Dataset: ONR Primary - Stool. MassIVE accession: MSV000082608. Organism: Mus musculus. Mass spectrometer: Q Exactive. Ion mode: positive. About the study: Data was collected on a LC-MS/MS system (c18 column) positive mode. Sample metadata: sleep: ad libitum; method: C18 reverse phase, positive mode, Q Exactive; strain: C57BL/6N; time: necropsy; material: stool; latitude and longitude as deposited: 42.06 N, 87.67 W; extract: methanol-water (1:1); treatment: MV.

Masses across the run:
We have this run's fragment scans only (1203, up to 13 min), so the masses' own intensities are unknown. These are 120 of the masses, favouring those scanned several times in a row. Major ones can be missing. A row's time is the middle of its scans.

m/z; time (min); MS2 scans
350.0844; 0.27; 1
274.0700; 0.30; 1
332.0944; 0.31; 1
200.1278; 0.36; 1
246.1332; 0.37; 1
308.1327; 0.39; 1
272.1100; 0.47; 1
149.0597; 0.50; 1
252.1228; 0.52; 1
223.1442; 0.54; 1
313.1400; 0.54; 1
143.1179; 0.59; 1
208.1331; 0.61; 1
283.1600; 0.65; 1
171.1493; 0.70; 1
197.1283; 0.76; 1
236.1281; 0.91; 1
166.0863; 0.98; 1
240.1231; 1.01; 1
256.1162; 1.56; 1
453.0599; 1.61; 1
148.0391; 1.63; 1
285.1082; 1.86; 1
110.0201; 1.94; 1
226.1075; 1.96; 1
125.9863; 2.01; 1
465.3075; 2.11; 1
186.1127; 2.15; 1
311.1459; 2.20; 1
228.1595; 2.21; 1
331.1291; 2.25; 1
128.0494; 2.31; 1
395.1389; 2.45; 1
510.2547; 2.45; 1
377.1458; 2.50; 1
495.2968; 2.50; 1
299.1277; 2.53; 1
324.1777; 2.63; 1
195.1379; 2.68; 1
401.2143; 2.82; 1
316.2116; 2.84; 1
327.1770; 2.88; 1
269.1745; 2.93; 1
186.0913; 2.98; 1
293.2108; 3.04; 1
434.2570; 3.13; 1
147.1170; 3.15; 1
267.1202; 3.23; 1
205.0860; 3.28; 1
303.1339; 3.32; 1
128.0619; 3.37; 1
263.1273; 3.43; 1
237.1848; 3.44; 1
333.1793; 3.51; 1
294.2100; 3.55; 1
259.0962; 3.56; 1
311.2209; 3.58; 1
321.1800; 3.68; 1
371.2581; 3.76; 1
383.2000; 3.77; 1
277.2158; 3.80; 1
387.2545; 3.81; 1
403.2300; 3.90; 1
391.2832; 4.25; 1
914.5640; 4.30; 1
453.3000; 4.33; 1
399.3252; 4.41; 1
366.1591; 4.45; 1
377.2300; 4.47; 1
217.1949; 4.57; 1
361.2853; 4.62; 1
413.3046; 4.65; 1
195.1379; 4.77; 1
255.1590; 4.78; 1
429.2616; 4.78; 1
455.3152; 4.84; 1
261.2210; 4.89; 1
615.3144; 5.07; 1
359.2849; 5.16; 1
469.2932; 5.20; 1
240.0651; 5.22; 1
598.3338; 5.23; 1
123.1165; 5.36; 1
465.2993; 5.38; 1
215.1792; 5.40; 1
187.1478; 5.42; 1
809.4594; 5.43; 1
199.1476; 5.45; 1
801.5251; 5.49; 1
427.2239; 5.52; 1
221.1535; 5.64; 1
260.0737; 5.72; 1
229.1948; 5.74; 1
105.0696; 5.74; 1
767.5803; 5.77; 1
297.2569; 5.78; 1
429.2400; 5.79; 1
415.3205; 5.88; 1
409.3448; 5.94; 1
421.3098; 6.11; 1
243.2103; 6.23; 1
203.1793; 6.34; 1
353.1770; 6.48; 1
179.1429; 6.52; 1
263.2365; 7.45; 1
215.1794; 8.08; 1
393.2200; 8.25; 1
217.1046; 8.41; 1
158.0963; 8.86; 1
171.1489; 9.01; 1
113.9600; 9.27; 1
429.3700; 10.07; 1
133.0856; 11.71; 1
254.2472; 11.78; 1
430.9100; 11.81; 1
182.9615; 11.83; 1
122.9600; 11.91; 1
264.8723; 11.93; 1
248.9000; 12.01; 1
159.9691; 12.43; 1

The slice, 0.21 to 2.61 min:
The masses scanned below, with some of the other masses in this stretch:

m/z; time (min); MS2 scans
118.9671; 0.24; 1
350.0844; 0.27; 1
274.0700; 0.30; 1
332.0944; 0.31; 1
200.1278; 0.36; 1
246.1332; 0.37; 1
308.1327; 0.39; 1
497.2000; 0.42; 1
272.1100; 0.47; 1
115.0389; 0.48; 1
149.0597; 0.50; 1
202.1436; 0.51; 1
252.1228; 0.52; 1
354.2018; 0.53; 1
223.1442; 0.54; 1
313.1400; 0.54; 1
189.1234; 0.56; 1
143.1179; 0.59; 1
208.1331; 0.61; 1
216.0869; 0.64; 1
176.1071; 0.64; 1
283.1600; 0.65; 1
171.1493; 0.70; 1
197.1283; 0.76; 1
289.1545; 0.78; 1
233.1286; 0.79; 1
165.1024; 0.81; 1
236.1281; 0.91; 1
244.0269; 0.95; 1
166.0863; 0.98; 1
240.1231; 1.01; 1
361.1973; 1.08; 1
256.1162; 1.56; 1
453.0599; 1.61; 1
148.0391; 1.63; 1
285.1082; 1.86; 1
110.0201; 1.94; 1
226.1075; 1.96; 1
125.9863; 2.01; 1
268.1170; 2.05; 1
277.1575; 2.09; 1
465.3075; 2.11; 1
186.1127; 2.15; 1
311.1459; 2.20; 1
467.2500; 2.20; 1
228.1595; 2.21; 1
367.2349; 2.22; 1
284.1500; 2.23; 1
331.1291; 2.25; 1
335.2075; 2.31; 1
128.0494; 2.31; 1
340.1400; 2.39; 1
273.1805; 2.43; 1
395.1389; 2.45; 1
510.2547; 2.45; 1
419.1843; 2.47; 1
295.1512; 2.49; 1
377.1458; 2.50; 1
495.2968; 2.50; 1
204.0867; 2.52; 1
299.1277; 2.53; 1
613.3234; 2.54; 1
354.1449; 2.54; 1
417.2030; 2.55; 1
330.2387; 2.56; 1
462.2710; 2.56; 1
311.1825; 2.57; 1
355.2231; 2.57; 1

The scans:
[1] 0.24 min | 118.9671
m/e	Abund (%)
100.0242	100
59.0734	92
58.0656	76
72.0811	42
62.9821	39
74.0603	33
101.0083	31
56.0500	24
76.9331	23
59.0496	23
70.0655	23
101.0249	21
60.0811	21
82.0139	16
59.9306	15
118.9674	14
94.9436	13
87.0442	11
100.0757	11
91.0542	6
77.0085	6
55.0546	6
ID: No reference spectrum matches. Formula: undetermined.

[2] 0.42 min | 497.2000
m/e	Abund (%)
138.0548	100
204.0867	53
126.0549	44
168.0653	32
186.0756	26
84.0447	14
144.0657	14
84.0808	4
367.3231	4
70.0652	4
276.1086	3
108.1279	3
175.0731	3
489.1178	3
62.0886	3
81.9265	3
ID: Likely (NAG)(NAM)-None, CC(=O)NC1C(OC2C(CO)OC(O)C(NC(C)=O)C2OC(C)C(=O)O)OC(CO)C(O)C1O or a close isomer (C19H32N2O13, [M+H]+). (p = 0.77). Likely class: Organooxygen compounds.
Ranked candidates for C19H32N2O13 [M+H]+:
  (NAG)(NAM)-None, CC(=O)NC1C(OC2C(CO)OC(O)C(NC(C)=O)C2OC(C)C(=O)O)OC(CO)C(O)C1O 0.24
  beta-MurNAc-(1->4)-GlcpNAc, CC(=O)NC1C(O)OC(CO)C(OC2OC(CO)C(O)C(OC(C)C(=O)O)C2NC(C)=O)C1O 0.15
  none of these 0.61
Peak formulas, by exact mass:
  84.0447 C4H6NO+
  126.0549 C6H8NO2+
  138.0548 C7H8NO2+
  144.0657 C6H10NO3+
  168.0653 C8H10NO3+
  186.0756 C8H12NO4+
  204.0867 C8H14NO5+

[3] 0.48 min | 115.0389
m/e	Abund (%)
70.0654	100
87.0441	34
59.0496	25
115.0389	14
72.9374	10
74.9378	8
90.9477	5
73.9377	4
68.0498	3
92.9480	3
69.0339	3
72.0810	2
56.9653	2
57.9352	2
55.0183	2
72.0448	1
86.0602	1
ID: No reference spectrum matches. Formula: undetermined. Losses from the precursor: CO to 87.0441. Low-mass fragments fit 87.0441 C4H7O2+, 59.0496 C3H7O+.

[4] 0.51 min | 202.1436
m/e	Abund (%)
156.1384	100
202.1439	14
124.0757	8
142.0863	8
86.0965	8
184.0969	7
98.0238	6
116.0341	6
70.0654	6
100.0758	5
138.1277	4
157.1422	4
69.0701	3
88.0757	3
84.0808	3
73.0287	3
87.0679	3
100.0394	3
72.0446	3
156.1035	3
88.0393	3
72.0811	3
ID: Level 3: related to the [M+H]+ ion of a known compound, CCC=CC(=O)NC(C(=O)O)C(C)C, with +H2 (+2.0157 Da). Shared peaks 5, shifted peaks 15. Likely C10H19NO3, observed as [M+H]+. The scaffold is a hypothesis.
Peak formulas, by exact mass:
  70.0654 C4H8N+
  72.0811 C4H10N+
  84.0808 C5H10N+
  86.0965 C5H12N+
  98.0238 C4H4NO2+
  100.0394 C4H6NO2+
  100.0758 C5H10NO+
  124.0757 C7H10NO+
  142.0863 C7H12NO2+ loss of C3H8O
  156.1384 C9H18NO+ loss of CH2O2
  202.1439 C10H20NO3+ precursor

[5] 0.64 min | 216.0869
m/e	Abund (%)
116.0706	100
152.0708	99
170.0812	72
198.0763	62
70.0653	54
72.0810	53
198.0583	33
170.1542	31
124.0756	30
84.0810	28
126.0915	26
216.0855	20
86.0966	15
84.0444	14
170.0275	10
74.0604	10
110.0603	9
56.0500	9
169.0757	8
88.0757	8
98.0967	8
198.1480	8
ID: Likely formula C9H13NO5 ([M+H]+, ion C9H14NO5+). (p = 0.77). Likely class: Carboxylic acids and derivatives.
Peak formulas, by exact mass:
  56.0500 C3H6N+
  70.0653 C4H8N+
  72.0810 C4H10N+
  74.0604 C3H8NO+
  84.0444 C4H6NO+
  84.0810 C5H10N+
  86.0966 C5H12N+
  88.0757 C4H10NO+
  98.0967 C6H12N+
  110.0603 C6H8NO+
  116.0706 C5H10NO2+
  124.0756 C7H10NO+ loss of C2H4O4
  126.0915 C7H12NO+ loss of C2H2O4
  152.0708 C8H10NO2+ loss of CH2O2 + H2O
  170.0812 C8H12NO3+ loss of CH2O2
  198.0763 C9H12NO4+ loss of H2O
  216.0855 C9H14NO5+ precursor

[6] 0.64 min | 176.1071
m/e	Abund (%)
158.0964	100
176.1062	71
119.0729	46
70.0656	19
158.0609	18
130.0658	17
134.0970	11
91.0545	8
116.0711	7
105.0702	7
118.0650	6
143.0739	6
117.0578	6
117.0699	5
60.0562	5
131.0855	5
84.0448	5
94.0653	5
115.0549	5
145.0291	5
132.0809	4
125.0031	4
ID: The ion is C11H14NO+. (p = 0.94).
Peak formulas, by exact mass:
  70.0656 C4H8N+
  84.0448 C4H6NO+ loss of C7H8
  91.0545 C7H7+ loss of C4H7NO
  94.0653 C6H8N+ loss of C5H6O
  105.0702 C8H9+ loss of C3H5NO
  115.0549 C9H7+ loss of C2H7NO
  117.0699 C9H9+ loss of C2H5NO
  118.0650 C8H8N+ loss of C3H6O
  119.0729 C8H9N+•
  130.0658 C9H8N+ loss of C2H6O
  131.0855 C10H11+ loss of CH3NO
  132.0809 C9H10N+ loss of C2H4O
  134.0970 C9H12N+ loss of C2H2O
  158.0964 C11H12N+ loss of H2O
  176.1062 C11H14NO+ precursor

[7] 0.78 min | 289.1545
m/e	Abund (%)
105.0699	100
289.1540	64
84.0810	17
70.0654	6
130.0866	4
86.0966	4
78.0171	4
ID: Tentative composition C16H21N2O3+. (p = 0.83).
Peak formulas, by exact mass:
  70.0654 C4H8N+
  84.0810 C5H10N+
  105.0699 C8H9+
  130.0866 C6H12NO2+
  289.1540 C16H21N2O3+ precursor

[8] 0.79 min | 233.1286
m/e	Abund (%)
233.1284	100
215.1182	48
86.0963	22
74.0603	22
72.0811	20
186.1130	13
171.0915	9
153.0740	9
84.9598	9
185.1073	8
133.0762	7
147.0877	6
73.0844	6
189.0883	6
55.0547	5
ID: Tentative composition C13H17N2O2+. (p = 0.66).
Peak formulas, by exact mass:
  55.0547 C4H7+
  72.0811 C4H10N+
  74.0603 C3H8NO+
  86.0963 C5H12N+
  133.0762 C8H9N2+
  171.0915 C11H11N2+ loss of C2H6O2
  185.1073 C12H13N2+ loss of CH4O2
  215.1182 C13H15N2O+ loss of H2O
  233.1284 C13H17N2O2+ precursor

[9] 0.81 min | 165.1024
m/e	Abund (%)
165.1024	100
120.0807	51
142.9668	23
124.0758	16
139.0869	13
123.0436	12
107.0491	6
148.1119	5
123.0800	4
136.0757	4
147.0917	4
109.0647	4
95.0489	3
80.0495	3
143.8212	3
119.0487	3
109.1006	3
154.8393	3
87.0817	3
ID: The ion is C9H13N2O+. (p = 0.97).
Peak formulas, by exact mass:
  80.0495 C5H6N+ loss of C4H7NO
  95.0489 C6H7O+ loss of C3H6N2
  107.0491 C7H7O+ loss of C2H6N2
  109.0647 C7H9O+ loss of C2H4N2
  109.1006 C8H13+ loss of CN2O
  119.0487 C8H7O+ loss of CH6N2
  120.0807 C8H10N+ loss of CH3NO
  123.0800 C8H11O+ loss of CH2N2
  124.0758 C7H10NO+ loss of C2H3N
  136.0757 C8H10NO+ loss of CH3N
  139.0869 C7H11N2O+ loss of C2H2
  147.0917 C9H11N2+ loss of H2O
  165.1024 C9H13N2O+ precursor

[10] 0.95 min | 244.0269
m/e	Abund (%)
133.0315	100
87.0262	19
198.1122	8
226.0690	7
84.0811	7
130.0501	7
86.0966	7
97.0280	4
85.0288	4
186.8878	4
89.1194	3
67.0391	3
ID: Formula C9H9NO5S ([M+H]+), rings plus double bonds: 6. No structure assigned.
Peak formulas, by exact mass:
  85.0288 C4H5O2+
  87.0262 C4H7S+
  97.0280 C5H5O2+
  130.0501 C5H8NO3+

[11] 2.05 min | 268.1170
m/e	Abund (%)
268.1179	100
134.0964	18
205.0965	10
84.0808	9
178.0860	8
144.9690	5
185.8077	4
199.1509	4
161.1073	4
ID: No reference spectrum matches. Formula: undetermined. Low-mass fragments fit 161.1073 C10H13N2+, 134.0964 C9H12N+, 84.0808 C5H10N+. Possible markers: 84.0808 (lysine or pipecolate immonium).

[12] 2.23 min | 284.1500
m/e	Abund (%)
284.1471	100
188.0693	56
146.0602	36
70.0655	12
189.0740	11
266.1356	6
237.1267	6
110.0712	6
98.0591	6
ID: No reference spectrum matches. Candidate ion formulas, none certain: C15H18N5O+, score 0.81. If right, neutral C15H17N5O, [M+H]+. Assuming C15H18N5O+: fragments: 146.0602 C9H8NO+, 110.0712 C5H8N3+, 98.0591 C5H8NO+, 70.0655 C4H8N+.

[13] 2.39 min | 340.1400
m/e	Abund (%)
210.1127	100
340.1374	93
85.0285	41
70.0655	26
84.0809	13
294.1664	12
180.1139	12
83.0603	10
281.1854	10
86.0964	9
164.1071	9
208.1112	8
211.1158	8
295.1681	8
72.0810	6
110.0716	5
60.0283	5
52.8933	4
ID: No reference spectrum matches. Candidate ion formulas, none certain: C17H18N5O3+, score 0.84; C16H22NO7+, score 0.12. If right, neutral C17H17N5O3, [M+H]+. Assuming C17H18N5O3+: peaks explained: 208.1112 C15H14N+, 180.1139 C9H14N3O+, 164.1071 C10H14NO+, 110.0716 C5H8N3+, 86.0964 C5H12N+, 85.0285 C4H5O2+, 84.0809 C5H10N+, 83.0603 C4H7N2+, 72.0810 C4H10N+, 70.0655 C4H8N+.

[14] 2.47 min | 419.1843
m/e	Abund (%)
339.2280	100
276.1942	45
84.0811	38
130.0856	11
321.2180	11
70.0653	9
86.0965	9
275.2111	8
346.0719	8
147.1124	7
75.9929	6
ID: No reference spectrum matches. Candidate ion formulas, none certain: C18H31N2O7S+, score 0.48. Losses from the precursor: SO3 to 339.2280. Low-mass fragments fit 147.1124 C6H15N2O2+, 86.0965 C5H12N+, 84.0811 C5H10N+, 70.0653 C4H8N+. Possible markers: 84.0811 (lysine or pipecolate immonium).

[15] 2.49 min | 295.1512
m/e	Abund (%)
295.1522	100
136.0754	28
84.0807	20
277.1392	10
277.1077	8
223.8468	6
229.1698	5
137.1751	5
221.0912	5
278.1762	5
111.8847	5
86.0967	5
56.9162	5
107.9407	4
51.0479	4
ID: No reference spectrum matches. Candidate ion formulas, none certain: C12H27N2O2S2+, score 0.23. Low-mass fragments fit 86.0967 C5H12N+, 84.0807 C5H10N+. Possible markers: 86.0967 (leucine or isoleucine immonium), 84.0807 (lysine or pipecolate immonium).

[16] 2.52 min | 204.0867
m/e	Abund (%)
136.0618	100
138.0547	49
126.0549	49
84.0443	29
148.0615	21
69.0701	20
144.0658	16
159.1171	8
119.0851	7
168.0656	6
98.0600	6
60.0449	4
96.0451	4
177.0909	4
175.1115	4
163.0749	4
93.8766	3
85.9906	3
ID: The ion is C8H14NO5+. (p = 0.97).
Peak formulas, by exact mass:
  60.0449 C2H6NO+
  69.0701 C5H9+
  84.0443 C4H6NO+
  96.0451 C5H6NO+
  98.0600 C5H8NO+
  126.0549 C6H8NO2+ loss of C2H6O3
  138.0547 C7H8NO2+
  144.0658 C6H10NO3+ loss of C2H4O2
  168.0656 C8H10NO3+ loss of 2 H2O

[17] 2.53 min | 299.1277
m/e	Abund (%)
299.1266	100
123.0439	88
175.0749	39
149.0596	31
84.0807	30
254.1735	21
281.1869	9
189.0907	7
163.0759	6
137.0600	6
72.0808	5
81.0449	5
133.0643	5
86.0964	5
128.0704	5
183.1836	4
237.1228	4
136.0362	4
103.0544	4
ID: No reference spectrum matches. Formula: undetermined. Low-mass fragments fit 137.0600 C8H9O2+, 128.0704 C6H10NO2+, 123.0439 C7H7O2+, 86.0964 C5H12N+, 84.0807 C5H10N+, 81.0449 C4H5N2+, 72.0808 C4H10N+. Possible markers: 84.0807 (lysine or pipecolate immonium).

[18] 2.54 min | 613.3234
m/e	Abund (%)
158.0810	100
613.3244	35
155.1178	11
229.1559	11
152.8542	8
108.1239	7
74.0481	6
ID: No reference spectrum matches. Formula: undetermined. Low-mass fragments fit 158.0810 C7H12NO3+, 155.1178 C8H15N2O+.

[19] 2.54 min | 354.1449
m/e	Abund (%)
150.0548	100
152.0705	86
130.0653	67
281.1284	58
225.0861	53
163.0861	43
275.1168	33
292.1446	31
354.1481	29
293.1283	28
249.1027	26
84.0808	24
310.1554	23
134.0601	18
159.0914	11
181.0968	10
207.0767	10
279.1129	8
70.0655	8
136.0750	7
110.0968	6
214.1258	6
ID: Likely formula C19H19N3O4 ([M+H]+, ion C19H20N3O4+). (p = 0.86).
Ranked candidates for C19H19N3O4 [M+H]+:
  Cc1ncc(CO)c(C2NC(C(=O)O)Cc3c2[nH]c2ccccc32)c1O 0.46
  Cc1ncc(CO)c(C=NC(Cc2c[nH]c3ccccc23)C(=O)O)c1O 0.09
  O=C(O)C1=CC(=CC=NC(Cc2c[nH]c3ccccc23)C(=O)O)CCN1 0.03
  none of these 0.42
Peak formulas, by exact mass:
  70.0655 C4H8N+
  84.0808 C5H10N+
  110.0968 C7H12N+
  130.0653 C9H8N+
  134.0601 C8H8NO+
  136.0750 C8H10NO+
  150.0548 C8H8NO2+
  152.0705 C8H10NO2+
  159.0914 C10H11N2+
  163.0861 C9H11N2O+
  181.0968 C9H13N2O2+
  207.0767 C10H11N2O3+
  225.0861 C10H13N2O4+
  249.1027 C16H13N2O+
  275.1168 C18H15N2O+ loss of CH5NO3
  279.1129 C17H15N2O2+ loss of C2H5NO2
  281.1284 C17H17N2O2+ loss of C2H3NO2
  292.1446 C18H18N3O+ loss of CH2O3
  293.1283 C18H17N2O2+ loss of CH3NO2
  310.1554 C18H20N3O2+ loss of CO2
  354.1481 C19H20N3O4+ precursor

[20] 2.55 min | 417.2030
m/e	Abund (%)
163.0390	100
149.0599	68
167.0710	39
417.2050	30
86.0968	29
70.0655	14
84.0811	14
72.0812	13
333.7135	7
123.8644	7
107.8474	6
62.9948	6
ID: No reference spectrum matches. Formula: undetermined. Low-mass fragments fit 86.0968 C5H12N+, 84.0811 C5H10N+, 72.0812 C4H10N+, 70.0655 C4H8N+. Possible markers: 86.0968 (leucine or isoleucine immonium).

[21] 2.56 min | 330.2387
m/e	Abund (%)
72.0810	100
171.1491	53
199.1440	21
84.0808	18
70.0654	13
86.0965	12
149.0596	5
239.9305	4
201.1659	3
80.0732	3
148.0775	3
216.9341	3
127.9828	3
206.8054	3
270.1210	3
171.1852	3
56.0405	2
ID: Likely formula C16H31N3O4 ([M+H]+, ion C16H32N3O4+). (p = 0.96).
Ranked candidates for C16H31N3O4 [M+H]+:
  Val-Val-Leu, CC(C)CC(NC(=O)C(NC(=O)C(N)C(C)C)C(C)C)C(=O)O 0.29
  Val-Val-Ile, CCC(C)C(NC(=O)C(NC(=O)C(N)C(C)C)C(C)C)C(=O)O 0.18
  none of these 0.53
Peak formulas, by exact mass:
  70.0654 C4H8N+
  72.0810 C4H10N+
  84.0808 C5H10N+
  86.0965 C5H12N+
  149.0596 C9H9O2+
  171.1491 C9H19N2O+
  199.1440 C10H19N2O2+

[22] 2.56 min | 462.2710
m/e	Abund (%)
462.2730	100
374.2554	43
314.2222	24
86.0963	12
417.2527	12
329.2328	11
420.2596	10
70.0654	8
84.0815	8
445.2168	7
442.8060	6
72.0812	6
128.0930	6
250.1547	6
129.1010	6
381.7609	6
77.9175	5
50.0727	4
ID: Tentative composition C23H36N5O5+. This scan alone may not settle the call. (p = 0.78).
Peak formulas, by exact mass:
  70.0654 C4H8N+
  72.0812 C4H10N+
  84.0815 C5H10N+
  86.0963 C5H12N+
  250.1547 C13H20N3O2+
  314.2222 C19H28N3O+
  374.2554 C20H32N5O2+ loss of C3H4O3
  420.2596 C21H34N5O4+ loss of C2H2O
  462.2730 C23H36N5O5+ precursor

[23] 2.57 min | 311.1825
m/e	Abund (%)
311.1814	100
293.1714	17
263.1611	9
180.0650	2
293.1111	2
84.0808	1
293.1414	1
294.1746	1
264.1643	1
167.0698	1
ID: Tentative composition C15H28NaO5+. (p = 0.58).
Peak formulas, by exact mass:
  263.1611 C14H24NaO3+ loss of CH4O2
  293.1714 C15H26NaO4+ loss of H2O
  311.1814 C15H28NaO5+ precursor

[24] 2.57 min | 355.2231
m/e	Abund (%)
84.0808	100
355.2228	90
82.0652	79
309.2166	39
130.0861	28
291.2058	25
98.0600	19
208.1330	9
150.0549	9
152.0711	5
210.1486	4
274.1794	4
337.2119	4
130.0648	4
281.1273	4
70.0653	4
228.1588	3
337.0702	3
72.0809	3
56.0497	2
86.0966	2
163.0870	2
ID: Tentative composition C18H31N2O5+. This scan alone may not settle the call. (p = 0.78).
Peak formulas, by exact mass:
  82.0652 C5H8N+
  84.0808 C5H10N+
  98.0600 C5H8NO+
  130.0648 C9H8N+
  130.0861 C6H12NO2+
  150.0549 C8H8NO2+
  152.0711 C8H10NO2+
  208.1330 C12H18NO2+
  210.1486 C12H20NO2+
  274.1794 C17H24NO2+
  291.2058 C17H27N2O2+ loss of CH2O2 + H2O
  309.2166 C17H29N2O3+ loss of CH2O2
  337.2119 C18H29N2O4+ loss of H2O
  355.2228 C18H31N2O5+ precursor

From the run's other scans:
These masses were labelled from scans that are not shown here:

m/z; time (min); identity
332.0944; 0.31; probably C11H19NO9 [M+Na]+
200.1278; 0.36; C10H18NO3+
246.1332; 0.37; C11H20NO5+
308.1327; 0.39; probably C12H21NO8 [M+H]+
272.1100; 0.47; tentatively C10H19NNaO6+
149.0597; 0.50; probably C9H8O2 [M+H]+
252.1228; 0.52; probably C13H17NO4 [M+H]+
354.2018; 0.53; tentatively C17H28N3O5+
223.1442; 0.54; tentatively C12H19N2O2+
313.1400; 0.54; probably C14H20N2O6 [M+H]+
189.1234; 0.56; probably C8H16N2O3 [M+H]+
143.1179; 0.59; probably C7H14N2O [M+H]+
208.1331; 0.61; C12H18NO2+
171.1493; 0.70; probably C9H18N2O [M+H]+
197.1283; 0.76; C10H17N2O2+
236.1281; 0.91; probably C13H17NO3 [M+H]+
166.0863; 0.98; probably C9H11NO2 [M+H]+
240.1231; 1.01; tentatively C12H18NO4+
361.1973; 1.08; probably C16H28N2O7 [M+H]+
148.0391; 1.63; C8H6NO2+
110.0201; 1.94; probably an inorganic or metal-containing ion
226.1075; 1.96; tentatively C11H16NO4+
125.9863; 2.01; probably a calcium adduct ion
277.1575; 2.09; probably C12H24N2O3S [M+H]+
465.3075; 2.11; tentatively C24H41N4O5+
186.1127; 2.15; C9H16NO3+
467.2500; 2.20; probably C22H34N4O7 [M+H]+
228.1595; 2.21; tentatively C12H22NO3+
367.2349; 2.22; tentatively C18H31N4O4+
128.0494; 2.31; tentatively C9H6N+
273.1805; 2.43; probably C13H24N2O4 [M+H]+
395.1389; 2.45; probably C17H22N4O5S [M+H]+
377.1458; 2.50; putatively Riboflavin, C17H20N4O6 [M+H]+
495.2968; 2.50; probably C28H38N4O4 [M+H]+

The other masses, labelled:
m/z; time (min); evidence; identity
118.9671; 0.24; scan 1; no label
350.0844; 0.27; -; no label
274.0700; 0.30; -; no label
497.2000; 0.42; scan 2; likely (NAG)(NAM)-None or an isomer, C19H32N2O13 [M+H]+
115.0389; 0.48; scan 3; no label
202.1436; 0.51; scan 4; probably C10H19NO3 [M+H]+
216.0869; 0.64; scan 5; probably C9H13NO5 [M+H]+
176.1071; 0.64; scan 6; C11H14NO+
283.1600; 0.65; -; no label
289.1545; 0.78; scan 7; tentatively C16H21N2O3+
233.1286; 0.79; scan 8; tentatively C13H17N2O2+
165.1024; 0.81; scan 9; C9H13N2O+
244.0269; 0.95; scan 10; probably C9H9NO5S [M+H]+
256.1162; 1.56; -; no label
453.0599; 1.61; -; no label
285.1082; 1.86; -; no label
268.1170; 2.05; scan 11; no label
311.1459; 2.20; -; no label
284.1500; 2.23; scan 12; no label
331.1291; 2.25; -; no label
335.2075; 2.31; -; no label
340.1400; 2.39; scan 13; no label
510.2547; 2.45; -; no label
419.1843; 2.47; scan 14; no label
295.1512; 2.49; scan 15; no label
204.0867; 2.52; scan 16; C8H14NO5+
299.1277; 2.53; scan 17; no label
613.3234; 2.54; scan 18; no label
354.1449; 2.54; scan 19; probably C19H19N3O4 [M+H]+
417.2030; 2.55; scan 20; no label
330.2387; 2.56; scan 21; probably C16H31N3O4 [M+H]+
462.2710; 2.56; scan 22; tentatively C23H36N5O5+
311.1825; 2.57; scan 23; tentatively C15H28NaO5+
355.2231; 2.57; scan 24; tentatively C18H31N2O5+